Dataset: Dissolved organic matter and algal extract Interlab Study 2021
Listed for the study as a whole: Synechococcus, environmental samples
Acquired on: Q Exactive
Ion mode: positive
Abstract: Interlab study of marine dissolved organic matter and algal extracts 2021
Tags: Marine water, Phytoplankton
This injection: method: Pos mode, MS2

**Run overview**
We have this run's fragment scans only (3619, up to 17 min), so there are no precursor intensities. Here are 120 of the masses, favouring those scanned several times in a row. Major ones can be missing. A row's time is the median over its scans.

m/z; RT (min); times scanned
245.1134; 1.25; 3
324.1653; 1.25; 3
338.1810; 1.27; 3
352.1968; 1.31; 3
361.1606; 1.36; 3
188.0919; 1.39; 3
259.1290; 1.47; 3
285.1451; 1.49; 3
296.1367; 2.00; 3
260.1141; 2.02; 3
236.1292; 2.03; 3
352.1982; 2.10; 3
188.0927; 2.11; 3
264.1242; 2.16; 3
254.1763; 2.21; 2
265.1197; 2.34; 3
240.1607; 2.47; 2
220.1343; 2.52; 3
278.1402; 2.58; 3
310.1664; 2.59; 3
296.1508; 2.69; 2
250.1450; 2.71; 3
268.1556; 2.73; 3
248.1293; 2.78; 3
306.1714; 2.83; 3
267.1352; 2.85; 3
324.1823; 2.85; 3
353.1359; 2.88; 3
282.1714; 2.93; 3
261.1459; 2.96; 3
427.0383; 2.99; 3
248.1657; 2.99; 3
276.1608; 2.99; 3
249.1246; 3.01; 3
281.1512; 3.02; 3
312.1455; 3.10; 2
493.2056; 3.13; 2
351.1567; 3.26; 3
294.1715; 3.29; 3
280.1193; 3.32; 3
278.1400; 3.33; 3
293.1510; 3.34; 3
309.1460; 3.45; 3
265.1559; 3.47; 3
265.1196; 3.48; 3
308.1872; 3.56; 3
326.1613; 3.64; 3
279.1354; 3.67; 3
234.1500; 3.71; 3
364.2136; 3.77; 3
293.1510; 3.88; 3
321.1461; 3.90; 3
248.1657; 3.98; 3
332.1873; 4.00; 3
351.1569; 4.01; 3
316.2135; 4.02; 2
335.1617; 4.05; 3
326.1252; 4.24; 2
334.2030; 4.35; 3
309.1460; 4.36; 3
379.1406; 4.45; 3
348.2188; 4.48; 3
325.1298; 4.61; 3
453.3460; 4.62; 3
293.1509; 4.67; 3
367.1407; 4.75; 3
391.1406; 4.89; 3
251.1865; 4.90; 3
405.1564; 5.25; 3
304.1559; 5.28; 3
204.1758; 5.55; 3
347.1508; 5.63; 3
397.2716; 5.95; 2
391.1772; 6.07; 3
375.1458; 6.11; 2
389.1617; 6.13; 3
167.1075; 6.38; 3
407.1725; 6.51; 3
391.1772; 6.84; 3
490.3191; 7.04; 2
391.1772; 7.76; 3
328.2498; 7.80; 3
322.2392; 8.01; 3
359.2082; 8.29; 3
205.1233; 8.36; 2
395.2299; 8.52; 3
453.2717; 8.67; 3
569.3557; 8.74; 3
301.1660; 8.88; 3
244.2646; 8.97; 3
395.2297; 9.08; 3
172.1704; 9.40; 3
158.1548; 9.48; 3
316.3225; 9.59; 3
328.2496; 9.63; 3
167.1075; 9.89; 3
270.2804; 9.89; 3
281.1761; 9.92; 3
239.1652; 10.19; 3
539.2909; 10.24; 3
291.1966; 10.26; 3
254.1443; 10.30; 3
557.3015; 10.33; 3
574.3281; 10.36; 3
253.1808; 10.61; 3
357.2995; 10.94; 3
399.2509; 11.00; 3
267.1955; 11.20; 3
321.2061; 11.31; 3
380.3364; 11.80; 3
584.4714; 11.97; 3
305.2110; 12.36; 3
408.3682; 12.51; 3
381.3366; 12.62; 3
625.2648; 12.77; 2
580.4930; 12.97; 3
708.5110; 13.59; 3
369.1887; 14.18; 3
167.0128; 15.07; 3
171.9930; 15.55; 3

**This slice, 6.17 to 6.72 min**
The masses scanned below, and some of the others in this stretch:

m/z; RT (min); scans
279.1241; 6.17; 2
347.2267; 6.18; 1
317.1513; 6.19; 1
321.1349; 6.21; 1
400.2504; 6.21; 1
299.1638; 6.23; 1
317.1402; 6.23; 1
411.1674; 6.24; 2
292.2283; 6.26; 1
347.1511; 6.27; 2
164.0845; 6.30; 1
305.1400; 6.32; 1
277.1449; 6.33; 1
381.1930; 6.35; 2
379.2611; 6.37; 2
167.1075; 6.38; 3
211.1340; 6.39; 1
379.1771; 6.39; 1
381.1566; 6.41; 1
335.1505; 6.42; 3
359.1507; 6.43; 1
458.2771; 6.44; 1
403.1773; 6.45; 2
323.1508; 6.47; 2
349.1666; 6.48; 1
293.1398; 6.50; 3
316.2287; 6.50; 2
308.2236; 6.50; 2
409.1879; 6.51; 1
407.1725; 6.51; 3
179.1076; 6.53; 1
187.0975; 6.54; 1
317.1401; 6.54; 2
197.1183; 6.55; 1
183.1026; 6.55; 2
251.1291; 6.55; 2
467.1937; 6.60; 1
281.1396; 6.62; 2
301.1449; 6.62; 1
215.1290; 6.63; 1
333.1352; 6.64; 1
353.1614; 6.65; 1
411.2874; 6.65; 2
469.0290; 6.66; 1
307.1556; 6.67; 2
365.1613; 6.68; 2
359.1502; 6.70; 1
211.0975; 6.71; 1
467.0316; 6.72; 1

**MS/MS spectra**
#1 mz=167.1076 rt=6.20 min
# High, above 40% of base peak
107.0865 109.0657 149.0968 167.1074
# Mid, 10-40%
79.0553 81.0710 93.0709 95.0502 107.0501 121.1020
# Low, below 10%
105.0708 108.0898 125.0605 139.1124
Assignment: Ion formula C10H15O2+; adduct and structure open.
Assigned peaks:
167.1074 C10H15O2+ (precursor)
149.0968 C10H13O+ (H2O lost)
139.1124 C9H15O+ (CO lost)
125.0605 C7H9O2+ (C3H6 lost)
109.0657 C7H9O+ (C3H6O lost)
107.0865 C8H11+ (C2H4O2 lost)
107.0501 C7H7O+ (C3H8O lost)
105.0708 C8H9+ (C2H6O2 lost)
95.0502 C6H7O+ (C4H8O lost)
93.0709 C7H9+ (C3H6O2 lost)
81.0710 C6H9+ (C4H6O2 lost)
79.0553 C6H7+ (C4H8O2 lost)

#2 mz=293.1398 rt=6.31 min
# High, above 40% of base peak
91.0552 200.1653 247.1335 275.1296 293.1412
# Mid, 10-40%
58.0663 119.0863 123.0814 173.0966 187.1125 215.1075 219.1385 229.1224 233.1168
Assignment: Ion formula C16H21O5+; adduct and structure open.
Assigned peaks:
293.1412 C16H21O5+ (precursor)
275.1296 C16H19O4+ (H2O lost)
247.1335 C15H19O3+ (CH2O2 lost)
219.1385 C14H19O2+ (C2H2O3 lost)
215.1075 C14H15O2+ (C2H6O3 lost)
187.1125 C13H15O+
173.0966 C12H13O+
119.0863 C9H11+
91.0552 C7H7+

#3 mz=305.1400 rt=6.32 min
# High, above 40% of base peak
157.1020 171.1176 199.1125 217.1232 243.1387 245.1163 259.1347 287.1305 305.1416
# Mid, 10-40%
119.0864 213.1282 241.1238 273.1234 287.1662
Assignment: Ion formula C17H21O5+; adduct and structure open.
Assigned peaks:
305.1416 C17H21O5+ (precursor)
287.1305 C17H19O4+ (H2O lost)
259.1347 C16H19O3+ (CH2O2 lost)
243.1387 C16H19O2+ (CH2O3 lost)
241.1238 C16H17O2+ (CH2O2 + H2O lost)
217.1232 C14H17O2+ (C3H4O3 lost)
213.1282 C15H17O+ (C2H4O4 lost)
199.1125 C14H15O+
171.1176 C13H15+
157.1020 C12H13+
119.0864 C9H11+

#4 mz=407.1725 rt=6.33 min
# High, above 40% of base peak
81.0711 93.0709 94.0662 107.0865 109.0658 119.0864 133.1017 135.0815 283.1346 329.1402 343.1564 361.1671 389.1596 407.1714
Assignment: Tentative composition C21H27O8+.
Assigned peaks:
407.1714 C21H27O8+ (precursor)
361.1671 C20H25O6+ (CH2O2 lost)
343.1564 C20H23O5+ (CH2O2 + H2O lost)
329.1402 C19H21O5+ (C2H6O3 lost)
283.1346 C18H19O3+
119.0864 C9H11+
109.0658 C7H9O+
107.0865 C8H11+
93.0709 C7H9+
81.0711 C6H9+

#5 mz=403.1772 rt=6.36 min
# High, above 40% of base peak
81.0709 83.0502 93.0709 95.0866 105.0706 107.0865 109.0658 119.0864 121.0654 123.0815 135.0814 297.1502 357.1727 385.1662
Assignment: Likely formula C22H26O7 ([M+H]+, ion C22H27O7+).
Possible structures for C22H26O7 [M+H]+ (probability):
0.08 CC(C)C12OC1C1OC13C1(C)CCC4=C(COC4=O)C1CC1OC13C2(O)C1CO1
0.06 CC(C)C12OC1C1OC13C1(C)CCC4=C(COC4=O)C1CC(C)C31OC(=O)OC21
0.05 C=C(C)C1CCC2=CC(OC2=O)C(C(=C)C)C(=O)C(OC(C)=O)=C(C)C(=O)C1O
0.81 something else
Assigned peaks:
385.1662 C22H25O6+ (H2O lost)
357.1727 C21H25O5+ (CH2O2 lost)
297.1502 C19H21O3+
121.0654 C8H9O+
119.0864 C9H11+
109.0658 C7H9O+
107.0865 C8H11+
105.0706 C8H9+
95.0866 C7H11+
93.0709 C7H9+
83.0502 C5H7O+
81.0709 C6H9+

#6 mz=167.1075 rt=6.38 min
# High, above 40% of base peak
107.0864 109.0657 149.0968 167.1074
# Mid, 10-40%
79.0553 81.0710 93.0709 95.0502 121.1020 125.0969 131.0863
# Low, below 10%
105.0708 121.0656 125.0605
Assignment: Ion formula C10H15O2+; adduct and structure open.
Assigned peaks:
167.1074 C10H15O2+ (precursor)
149.0968 C10H13O+ (H2O lost)
131.0863 C10H11+ (2 H2O lost)
125.0969 C8H13O+ (C2H2O lost)
125.0605 C7H9O2+ (C3H6 lost)
121.0656 C8H9O+ (C2H6O lost)
109.0657 C7H9O+ (C3H6O lost)
107.0864 C8H11+ (C2H4O2 lost)
105.0708 C8H9+ (C2H6O2 lost)
95.0502 C6H7O+ (C4H8O lost)
93.0709 C7H9+ (C3H6O2 lost)
81.0710 C6H9+ (C4H6O2 lost)
79.0553 C6H7+ (C4H8O2 lost)

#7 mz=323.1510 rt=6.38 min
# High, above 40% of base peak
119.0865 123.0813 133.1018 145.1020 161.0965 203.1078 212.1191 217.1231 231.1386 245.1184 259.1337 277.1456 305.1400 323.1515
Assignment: Likely formula C17H22O6 ([M+H]+, ion C17H23O6+).
Assigned peaks:
323.1515 C17H23O6+ (precursor)
305.1400 C17H21O5+ (H2O lost)
277.1456 C16H21O4+ (CH2O2 lost)
259.1337 C16H19O3+ (CH2O2 + H2O lost)
245.1184 C15H17O3+ (C2H6O3 lost)
231.1386 C15H19O2+ (C2H4O4 lost)
217.1231 C14H17O2+
203.1078 C13H15O2+
161.0965 C11H13O+
145.1020 C11H13+
119.0865 C9H11+

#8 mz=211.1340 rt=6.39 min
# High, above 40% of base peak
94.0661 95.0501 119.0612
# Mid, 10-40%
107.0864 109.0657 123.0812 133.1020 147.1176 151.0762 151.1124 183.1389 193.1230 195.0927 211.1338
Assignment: Likely formula C12H18O3 ([M+H]+, ion C12H19O3+).
Assigned peaks:
211.1338 C12H19O3+ (precursor)
193.1230 C12H17O2+ (H2O lost)
183.1389 C11H19O2+ (CO lost)
151.1124 C10H15O+ (C2H4O2 lost)
151.0762 C9H11O2+ (C3H8O lost)
147.1176 C11H15+ (CH2O2 + H2O lost)
109.0657 C7H9O+
107.0864 C8H11+
95.0501 C6H7O+

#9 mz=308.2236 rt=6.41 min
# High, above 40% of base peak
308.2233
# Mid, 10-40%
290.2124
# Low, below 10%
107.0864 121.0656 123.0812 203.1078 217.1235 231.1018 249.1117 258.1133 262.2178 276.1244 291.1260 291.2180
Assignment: Ion formula C18H30NO3+; adduct and structure open.
Assigned peaks:
308.2233 C18H30NO3+ (precursor)
290.2124 C18H28NO2+ (H2O lost)
262.2178 C17H28NO+ (CH2O2 lost)
121.0656 C8H9O+
107.0864 C8H11+

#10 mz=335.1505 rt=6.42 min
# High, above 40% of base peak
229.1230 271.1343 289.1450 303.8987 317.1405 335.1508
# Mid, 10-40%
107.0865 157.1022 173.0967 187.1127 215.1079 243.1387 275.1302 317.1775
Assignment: Ion formula C18H23O6+; adduct and structure open.
Assigned peaks:
335.1508 C18H23O6+ (precursor)
317.1405 C18H21O5+ (H2O lost)
289.1450 C17H21O4+ (CH2O2 lost)
275.1302 C16H19O4+ (C2H4O2 lost)
271.1343 C17H19O3+ (CH2O2 + H2O lost)
243.1387 C16H19O2+ (C2H4O4 lost)
229.1230 C15H17O2+
215.1079 C14H15O2+
187.1127 C13H15O+
173.0967 C12H13O+
157.1022 C12H13+
107.0865 C8H11+

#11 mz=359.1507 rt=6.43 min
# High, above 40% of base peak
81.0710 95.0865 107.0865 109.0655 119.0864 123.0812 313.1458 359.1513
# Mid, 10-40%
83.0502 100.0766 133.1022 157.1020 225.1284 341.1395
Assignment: Likely formula C20H22O6 ([M+H]+, ion C20H23O6+).
Assigned peaks:
359.1513 C20H23O6+ (precursor)
341.1395 C20H21O5+ (H2O lost)
313.1458 C19H21O4+ (CH2O2 lost)
225.1284 C16H17O+
157.1020 C12H13+
119.0864 C9H11+
109.0655 C7H9O+
107.0865 C8H11+
95.0865 C7H11+
83.0502 C5H7O+
81.0710 C6H9+

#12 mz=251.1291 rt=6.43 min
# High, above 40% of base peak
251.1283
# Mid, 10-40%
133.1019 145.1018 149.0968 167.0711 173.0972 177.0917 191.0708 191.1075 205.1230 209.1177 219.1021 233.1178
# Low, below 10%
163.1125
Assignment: Ion formula C14H19O4+; adduct and structure open.
Assigned peaks:
251.1283 C14H19O4+ (precursor)
233.1178 C14H17O3+ (H2O lost)
219.1021 C13H15O3+ (CH4O lost)
209.1177 C12H17O3+ (C2H2O lost)
205.1230 C13H17O2+ (CH2O2 lost)
191.1075 C12H15O2+ (C2H4O2 lost)
191.0708 C11H11O3+ (C3H8O lost)
177.0917 C11H13O2+ (C3H6O2 lost)
173.0972 C12H13O+ (C2H6O3 lost)
167.0711 C9H11O3+ (C5H8O lost)
163.1125 C11H15O+ (C3H4O3 lost)
149.0968 C10H13O+
145.1018 C11H13+

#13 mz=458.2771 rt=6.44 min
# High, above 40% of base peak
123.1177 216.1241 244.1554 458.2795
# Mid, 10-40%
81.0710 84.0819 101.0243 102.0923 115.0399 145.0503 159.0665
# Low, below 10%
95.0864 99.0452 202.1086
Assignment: Tentatively CCCOC(=O)CCC(=O)OC1CC(C)(C)N(CCOC(=O)CCC(=O)OC)C(C)(C)C1 (C23H39NO8, [M+H]+).
Possible structures for C23H39NO8 [M+H]+ (probability):
0.61 CCCOC(=O)CCC(=O)OC1CC(C)(C)N(CCOC(=O)CCC(=O)OC)C(C)(C)C1
0.39 something else
Assigned peaks:
458.2795 C23H40NO8+ (precursor)
244.1554 C12H22NO4+
216.1241 C10H18NO4+
202.1086 C9H16NO4+
159.0665 C7H11O4+
145.0503 C6H9O4+
123.1177 C9H15+
115.0399 C5H7O3+
102.0923 C5H12NO+
101.0243 C4H5O3+
99.0452 C5H7O2+
95.0864 C7H11+
84.0819 C5H10N+
81.0710 C6H9+

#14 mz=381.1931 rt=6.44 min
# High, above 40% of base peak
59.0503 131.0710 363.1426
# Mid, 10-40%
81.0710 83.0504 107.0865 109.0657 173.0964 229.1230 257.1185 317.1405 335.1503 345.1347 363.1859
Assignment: Likely formula C20H28O7 ([M+H]+, ion C20H29O7+).
Assigned peaks:
335.1503 C18H23O6+ (C2H6O lost)
317.1405 C18H21O5+
229.1230 C15H17O2+
173.0964 C12H13O+
131.0710 C6H11O3+
109.0657 C7H9O+
107.0865 C8H11+
83.0504 C5H7O+
81.0710 C6H9+
59.0503 C3H7O+

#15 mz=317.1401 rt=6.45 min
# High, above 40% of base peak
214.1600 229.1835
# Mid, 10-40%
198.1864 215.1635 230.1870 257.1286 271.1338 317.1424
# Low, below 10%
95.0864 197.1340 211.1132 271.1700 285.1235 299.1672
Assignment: Tentative composition C18H21O5+.

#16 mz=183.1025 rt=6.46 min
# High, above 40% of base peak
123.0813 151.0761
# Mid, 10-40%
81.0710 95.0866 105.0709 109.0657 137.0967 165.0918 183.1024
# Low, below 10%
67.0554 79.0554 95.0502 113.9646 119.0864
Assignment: Ion formula C10H15O3+; adduct and structure open.
Assigned peaks:
183.1024 C10H15O3+ (precursor)
165.0918 C10H13O2+ (H2O lost)
151.0761 C9H11O2+ (CH4O lost)
137.0967 C9H13O+ (CH2O2 lost)
119.0864 C9H11+ (CH2O2 + H2O lost)
109.0657 C7H9O+ (C3H6O2 lost)
105.0709 C8H9+ (C2H6O3 lost)
95.0866 C7H11+ (C3H4O3 lost)
95.0502 C6H7O+ (C4H8O2 lost)
81.0710 C6H9+
79.0554 C6H7+
67.0554 C5H7+

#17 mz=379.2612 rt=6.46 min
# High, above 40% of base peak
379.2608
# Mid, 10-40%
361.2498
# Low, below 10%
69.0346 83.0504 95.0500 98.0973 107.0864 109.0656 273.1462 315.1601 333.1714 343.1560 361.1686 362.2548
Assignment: Tentative composition C21H35N2O4+.
Assigned peaks:
379.2608 C21H35N2O4+ (precursor)
361.2498 C21H33N2O3+ (H2O lost)
109.0656 C7H9O+
107.0864 C8H11+
98.0973 C6H12N+
95.0500 C6H7O+
83.0504 C5H7O+
69.0346 C4H5O+

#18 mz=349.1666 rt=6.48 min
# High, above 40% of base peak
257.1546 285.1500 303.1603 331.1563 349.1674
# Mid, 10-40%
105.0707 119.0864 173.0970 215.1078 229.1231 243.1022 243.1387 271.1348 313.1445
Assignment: Likely formula C19H24O6 ([M+H]+, ion C19H25O6+).
Assigned peaks:
349.1674 C19H25O6+ (precursor)
331.1563 C19H23O5+ (H2O lost)
313.1445 C19H21O4+ (2 H2O lost)
303.1603 C18H23O4+ (CH2O2 lost)
285.1500 C18H21O3+ (CH2O2 + H2O lost)
271.1348 C17H19O3+ (C2H6O3 lost)
257.1546 C17H21O2+ (C2H4O4 lost)
243.1387 C16H19O2+
243.1022 C15H15O3+
229.1231 C15H17O2+
215.1078 C14H15O2+
173.0970 C12H13O+
119.0864 C9H11+
105.0707 C8H9+

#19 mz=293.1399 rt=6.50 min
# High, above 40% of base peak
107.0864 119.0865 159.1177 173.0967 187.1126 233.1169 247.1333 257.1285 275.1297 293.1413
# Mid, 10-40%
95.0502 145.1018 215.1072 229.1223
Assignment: Likely formula C16H20O5 ([M+H]+, ion C16H21O5+).
Assigned peaks:
293.1413 C16H21O5+ (precursor)
275.1297 C16H19O4+ (H2O lost)
247.1333 C15H19O3+ (CH2O2 lost)
215.1072 C14H15O2+ (C2H6O3 lost)
187.1126 C13H15O+
173.0967 C12H13O+
159.1177 C12H15+
145.1018 C11H13+
119.0865 C9H11+
107.0864 C8H11+
95.0502 C6H7O+

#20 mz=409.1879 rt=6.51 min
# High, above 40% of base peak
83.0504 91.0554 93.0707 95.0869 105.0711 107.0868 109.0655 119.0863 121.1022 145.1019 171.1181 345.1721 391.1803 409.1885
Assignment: Likely formula C21H28O8 ([M+H]+, ion C21H29O8+).
Assigned peaks:
409.1885 C21H29O8+ (precursor)
345.1721 C20H25O5+ (CH2O2 + H2O lost)
171.1181 C13H15+
145.1019 C11H13+
119.0863 C9H11+
109.0655 C7H9O+
107.0868 C8H11+
105.0711 C8H9+
95.0869 C7H11+
93.0707 C7H9+
91.0554 C7H7+
83.0504 C5H7O+

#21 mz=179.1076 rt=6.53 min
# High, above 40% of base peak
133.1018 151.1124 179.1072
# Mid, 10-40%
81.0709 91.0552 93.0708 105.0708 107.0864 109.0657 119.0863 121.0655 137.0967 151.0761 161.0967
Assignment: Losses from the precursor: H2O to 161.0967, CO to 151.1124, C2H2O to 137.0967, C2H4O2 to 119.0863. Low-mass fragments fit 121.0655 C8H9O+, 119.0863 C9H11+, 109.0657 C7H9O+, 107.0864 C8H11+, 105.0708 C8H9+, 93.0708 C7H9+, 91.0552 C7H7+, 81.0709 C6H9+. Formula: undetermined. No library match.

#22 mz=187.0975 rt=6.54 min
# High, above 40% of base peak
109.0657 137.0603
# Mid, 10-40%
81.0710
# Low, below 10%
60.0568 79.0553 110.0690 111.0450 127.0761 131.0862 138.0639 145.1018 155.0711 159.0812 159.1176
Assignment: Ion formula C9H15O4+; adduct and structure open.
Assigned peaks:
155.0711 C8H11O3+ (CH4O lost)
137.0603 C8H9O2+
127.0761 C7H11O2+ (C2H4O2 lost)
111.0450 C6H7O2+ (C3H8O2 lost)
109.0657 C7H9O+ (C2H6O3 lost)
81.0710 C6H9+

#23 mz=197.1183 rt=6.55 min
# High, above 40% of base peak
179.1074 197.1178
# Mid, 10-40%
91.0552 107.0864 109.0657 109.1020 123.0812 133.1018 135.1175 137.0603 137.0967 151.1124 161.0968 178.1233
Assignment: [M+H]+ of C11H16O3, probably Loliolide, CC1(C)CC(O)CC2(C)OC(=O)C=C12.
Possible structures for C11H16O3 [M+H]+ (probability):
0.81 Loliolide, CC1(C)CC(O)CC2(C)OC(=O)C=C12
0.19 something else
Assigned peaks:
197.1178 C11H17O3+ (precursor)
179.1074 C11H15O2+ (H2O lost)
161.0968 C11H13O+ (2 H2O lost)
151.1124 C10H15O+ (CH2O2 lost)
137.0967 C9H13O+ (C2H4O2 lost)
137.0603 C8H9O2+ (C3H8O lost)
135.1175 C10H15+ (CH2O3 lost)
109.1020 C8H13+ (C3H4O3 lost)
109.0657 C7H9O+ (C4H8O2 lost)
107.0864 C8H11+ (C3H6O3 lost)
91.0552 C7H7+

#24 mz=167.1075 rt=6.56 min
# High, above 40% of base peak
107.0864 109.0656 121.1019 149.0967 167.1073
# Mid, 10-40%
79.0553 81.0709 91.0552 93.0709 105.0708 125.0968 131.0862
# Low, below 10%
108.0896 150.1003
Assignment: Ion formula C10H15O2+; adduct and structure open.
Assigned peaks:
167.1073 C10H15O2+ (precursor)
149.0967 C10H13O+ (H2O lost)
131.0862 C10H11+ (2 H2O lost)
125.0968 C8H13O+ (C2H2O lost)
109.0656 C7H9O+ (C3H6O lost)
107.0864 C8H11+ (C2H4O2 lost)
105.0708 C8H9+ (C2H6O2 lost)
93.0709 C7H9+ (C3H6O2 lost)
91.0552 C7H7+ (C3H8O2 lost)
81.0709 C6H9+ (C4H6O2 lost)
79.0553 C6H7+ (C4H8O2 lost)

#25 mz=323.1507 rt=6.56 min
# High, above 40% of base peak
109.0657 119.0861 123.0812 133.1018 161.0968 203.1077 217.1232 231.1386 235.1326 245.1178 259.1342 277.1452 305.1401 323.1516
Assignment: Likely formula C17H22O6 ([M+H]+, ion C17H23O6+).
Assigned peaks:
323.1516 C17H23O6+ (precursor)
305.1401 C17H21O5+ (H2O lost)
277.1452 C16H21O4+ (CH2O2 lost)
259.1342 C16H19O3+ (CH2O2 + H2O lost)
245.1178 C15H17O3+ (C2H6O3 lost)
231.1386 C15H19O2+ (C2H4O4 lost)
217.1232 C14H17O2+
203.1077 C13H15O2+
161.0968 C11H13O+
119.0861 C9H11+
109.0657 C7H9O+

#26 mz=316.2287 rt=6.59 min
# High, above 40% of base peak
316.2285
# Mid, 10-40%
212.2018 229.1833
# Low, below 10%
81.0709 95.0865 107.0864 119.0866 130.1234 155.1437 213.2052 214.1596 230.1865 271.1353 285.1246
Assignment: Ion formula C20H30NO2+; adduct and structure open.
Assigned peaks:
316.2285 C20H30NO2+ (precursor)
229.1833 C16H23N+•
214.1596 C15H20N+
212.2018 C13H26NO+
155.1437 C10H19O+
130.1234 C7H16NO+
119.0866 C9H11+
107.0864 C8H11+
95.0865 C7H11+
81.0709 C6H9+

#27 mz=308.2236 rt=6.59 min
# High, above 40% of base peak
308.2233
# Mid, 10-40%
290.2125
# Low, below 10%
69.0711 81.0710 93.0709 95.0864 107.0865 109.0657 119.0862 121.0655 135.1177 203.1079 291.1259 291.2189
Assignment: Ion formula C18H30NO3+; adduct and structure open.
Assigned peaks:
308.2233 C18H30NO3+ (precursor)
290.2125 C18H28NO2+ (H2O lost)
135.1177 C10H15+
121.0655 C8H9O+
119.0862 C9H11+
109.0657 C7H9O+
107.0865 C8H11+
95.0864 C7H11+
93.0709 C7H9+
81.0710 C6H9+
69.0711 C5H9+

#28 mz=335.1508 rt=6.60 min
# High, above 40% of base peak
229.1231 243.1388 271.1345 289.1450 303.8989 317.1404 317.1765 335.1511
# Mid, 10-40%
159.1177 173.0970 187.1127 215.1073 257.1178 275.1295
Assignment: Ion formula C18H23O6+; adduct and structure open.
Assigned peaks:
335.1511 C18H23O6+ (precursor)
317.1404 C18H21O5+ (H2O lost)
289.1450 C17H21O4+ (CH2O2 lost)
275.1295 C16H19O4+ (C2H4O2 lost)
271.1345 C17H19O3+ (CH2O2 + H2O lost)
257.1178 C16H17O3+ (C2H6O3 lost)
243.1388 C16H19O2+ (C2H4O4 lost)
229.1231 C15H17O2+
215.1073 C14H15O2+
187.1127 C13H15O+
173.0970 C12H13O+
159.1177 C12H15+

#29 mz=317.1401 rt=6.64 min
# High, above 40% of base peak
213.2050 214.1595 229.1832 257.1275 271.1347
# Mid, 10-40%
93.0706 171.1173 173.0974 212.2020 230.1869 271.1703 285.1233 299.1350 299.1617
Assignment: Tentative composition C18H21O5+.
Assigned peaks:
271.1347 C17H19O3+ (CH2O2 lost)
173.0974 C12H13O+
171.1173 C13H15+
93.0706 C7H9+

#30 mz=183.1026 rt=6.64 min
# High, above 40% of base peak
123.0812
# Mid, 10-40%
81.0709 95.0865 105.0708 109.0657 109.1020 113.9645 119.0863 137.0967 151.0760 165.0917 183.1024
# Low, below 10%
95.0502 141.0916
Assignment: Ion formula C10H15O3+; adduct and structure open.
Assigned peaks:
183.1024 C10H15O3+ (precursor)
165.0917 C10H13O2+ (H2O lost)
151.0760 C9H11O2+ (CH4O lost)
141.0916 C8H13O2+ (C2H2O lost)
137.0967 C9H13O+ (CH2O2 lost)
119.0863 C9H11+ (CH2O2 + H2O lost)
109.1020 C8H13+ (C2H2O3 lost)
109.0657 C7H9O+ (C3H6O2 lost)
105.0708 C8H9+ (C2H6O3 lost)
95.0865 C7H11+ (C3H4O3 lost)
95.0502 C6H7O+ (C4H8O2 lost)
81.0709 C6H9+

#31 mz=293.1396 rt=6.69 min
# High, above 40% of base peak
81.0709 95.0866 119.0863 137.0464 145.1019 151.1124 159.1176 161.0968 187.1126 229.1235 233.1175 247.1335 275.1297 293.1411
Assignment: Ion formula C16H21O5+; adduct and structure open.
Assigned peaks:
293.1411 C16H21O5+ (precursor)
275.1297 C16H19O4+ (H2O lost)
247.1335 C15H19O3+ (CH2O2 lost)
233.1175 C14H17O3+ (C2H4O2 lost)
229.1235 C15H17O2+ (CH2O2 + H2O lost)
187.1126 C13H15O+
161.0968 C11H13O+
159.1176 C12H15+
151.1124 C10H15O+
145.1019 C11H13+
119.0863 C9H11+
95.0866 C7H11+
81.0709 C6H9+

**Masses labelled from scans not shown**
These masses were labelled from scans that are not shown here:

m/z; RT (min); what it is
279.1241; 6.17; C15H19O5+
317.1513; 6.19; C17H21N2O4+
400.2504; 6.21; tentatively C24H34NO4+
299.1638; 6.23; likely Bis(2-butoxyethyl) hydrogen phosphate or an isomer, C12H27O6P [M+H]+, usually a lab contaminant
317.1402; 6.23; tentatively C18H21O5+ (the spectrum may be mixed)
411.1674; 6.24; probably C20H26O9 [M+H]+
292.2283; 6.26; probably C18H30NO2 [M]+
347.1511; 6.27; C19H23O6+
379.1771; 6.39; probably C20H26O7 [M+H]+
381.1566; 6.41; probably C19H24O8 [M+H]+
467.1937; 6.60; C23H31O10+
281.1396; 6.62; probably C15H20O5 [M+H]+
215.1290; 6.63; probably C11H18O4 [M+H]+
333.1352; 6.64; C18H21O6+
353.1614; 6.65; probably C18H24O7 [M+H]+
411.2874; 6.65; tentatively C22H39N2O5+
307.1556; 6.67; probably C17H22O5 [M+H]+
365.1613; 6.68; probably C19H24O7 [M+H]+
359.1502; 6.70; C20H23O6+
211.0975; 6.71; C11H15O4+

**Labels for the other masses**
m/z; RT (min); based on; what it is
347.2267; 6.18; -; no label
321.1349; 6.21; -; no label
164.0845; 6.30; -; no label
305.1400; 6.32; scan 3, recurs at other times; C17H21O5+ (perhaps background, or a peak's tail)
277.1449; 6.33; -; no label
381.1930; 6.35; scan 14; probably C20H28O7 [M+H]+
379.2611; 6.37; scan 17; tentatively C21H35N2O4+
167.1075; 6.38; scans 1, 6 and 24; C10H15O2+
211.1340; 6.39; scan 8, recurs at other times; probably C12H18O3 [M+H]+ (perhaps background, or a peak's tail)
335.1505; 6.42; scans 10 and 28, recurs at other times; C18H23O6+ (perhaps background, or a peak's tail)
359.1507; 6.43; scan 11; probably C20H22O6 [M+H]+
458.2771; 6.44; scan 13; tentatively CCCOC(=O)CCC(=O)OC1CC(C)(C)N(CCOC(=O)CCC(=O)OC)C(C)(C)C1, C23H39NO8 [M+H]+, usually a lab contaminant
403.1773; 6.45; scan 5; probably C22H26O7 [M+H]+
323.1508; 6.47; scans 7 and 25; probably C17H22O6 [M+H]+
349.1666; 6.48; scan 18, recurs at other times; probably C19H24O6 [M+H]+ (perhaps background, or a peak's tail)
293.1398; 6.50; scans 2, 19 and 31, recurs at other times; probably C16H20O5 [M+H]+ (perhaps background, or a peak's tail)
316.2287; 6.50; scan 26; C20H30NO2+
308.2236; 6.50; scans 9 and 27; C18H30NO3+
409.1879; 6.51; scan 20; probably C21H28O8 [M+H]+
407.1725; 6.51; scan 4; tentatively C21H27O8+
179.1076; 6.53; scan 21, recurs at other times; no label (perhaps background, or a peak's tail)
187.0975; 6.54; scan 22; C9H15O4+
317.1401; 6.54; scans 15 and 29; tentatively C18H21O5+
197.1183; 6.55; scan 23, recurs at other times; likely Loliolide, C11H16O3 [M+H]+ (perhaps background, or a peak's tail)
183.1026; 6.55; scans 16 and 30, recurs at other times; C10H15O3+ (perhaps background, or a peak's tail)
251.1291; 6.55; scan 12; C14H19O4+
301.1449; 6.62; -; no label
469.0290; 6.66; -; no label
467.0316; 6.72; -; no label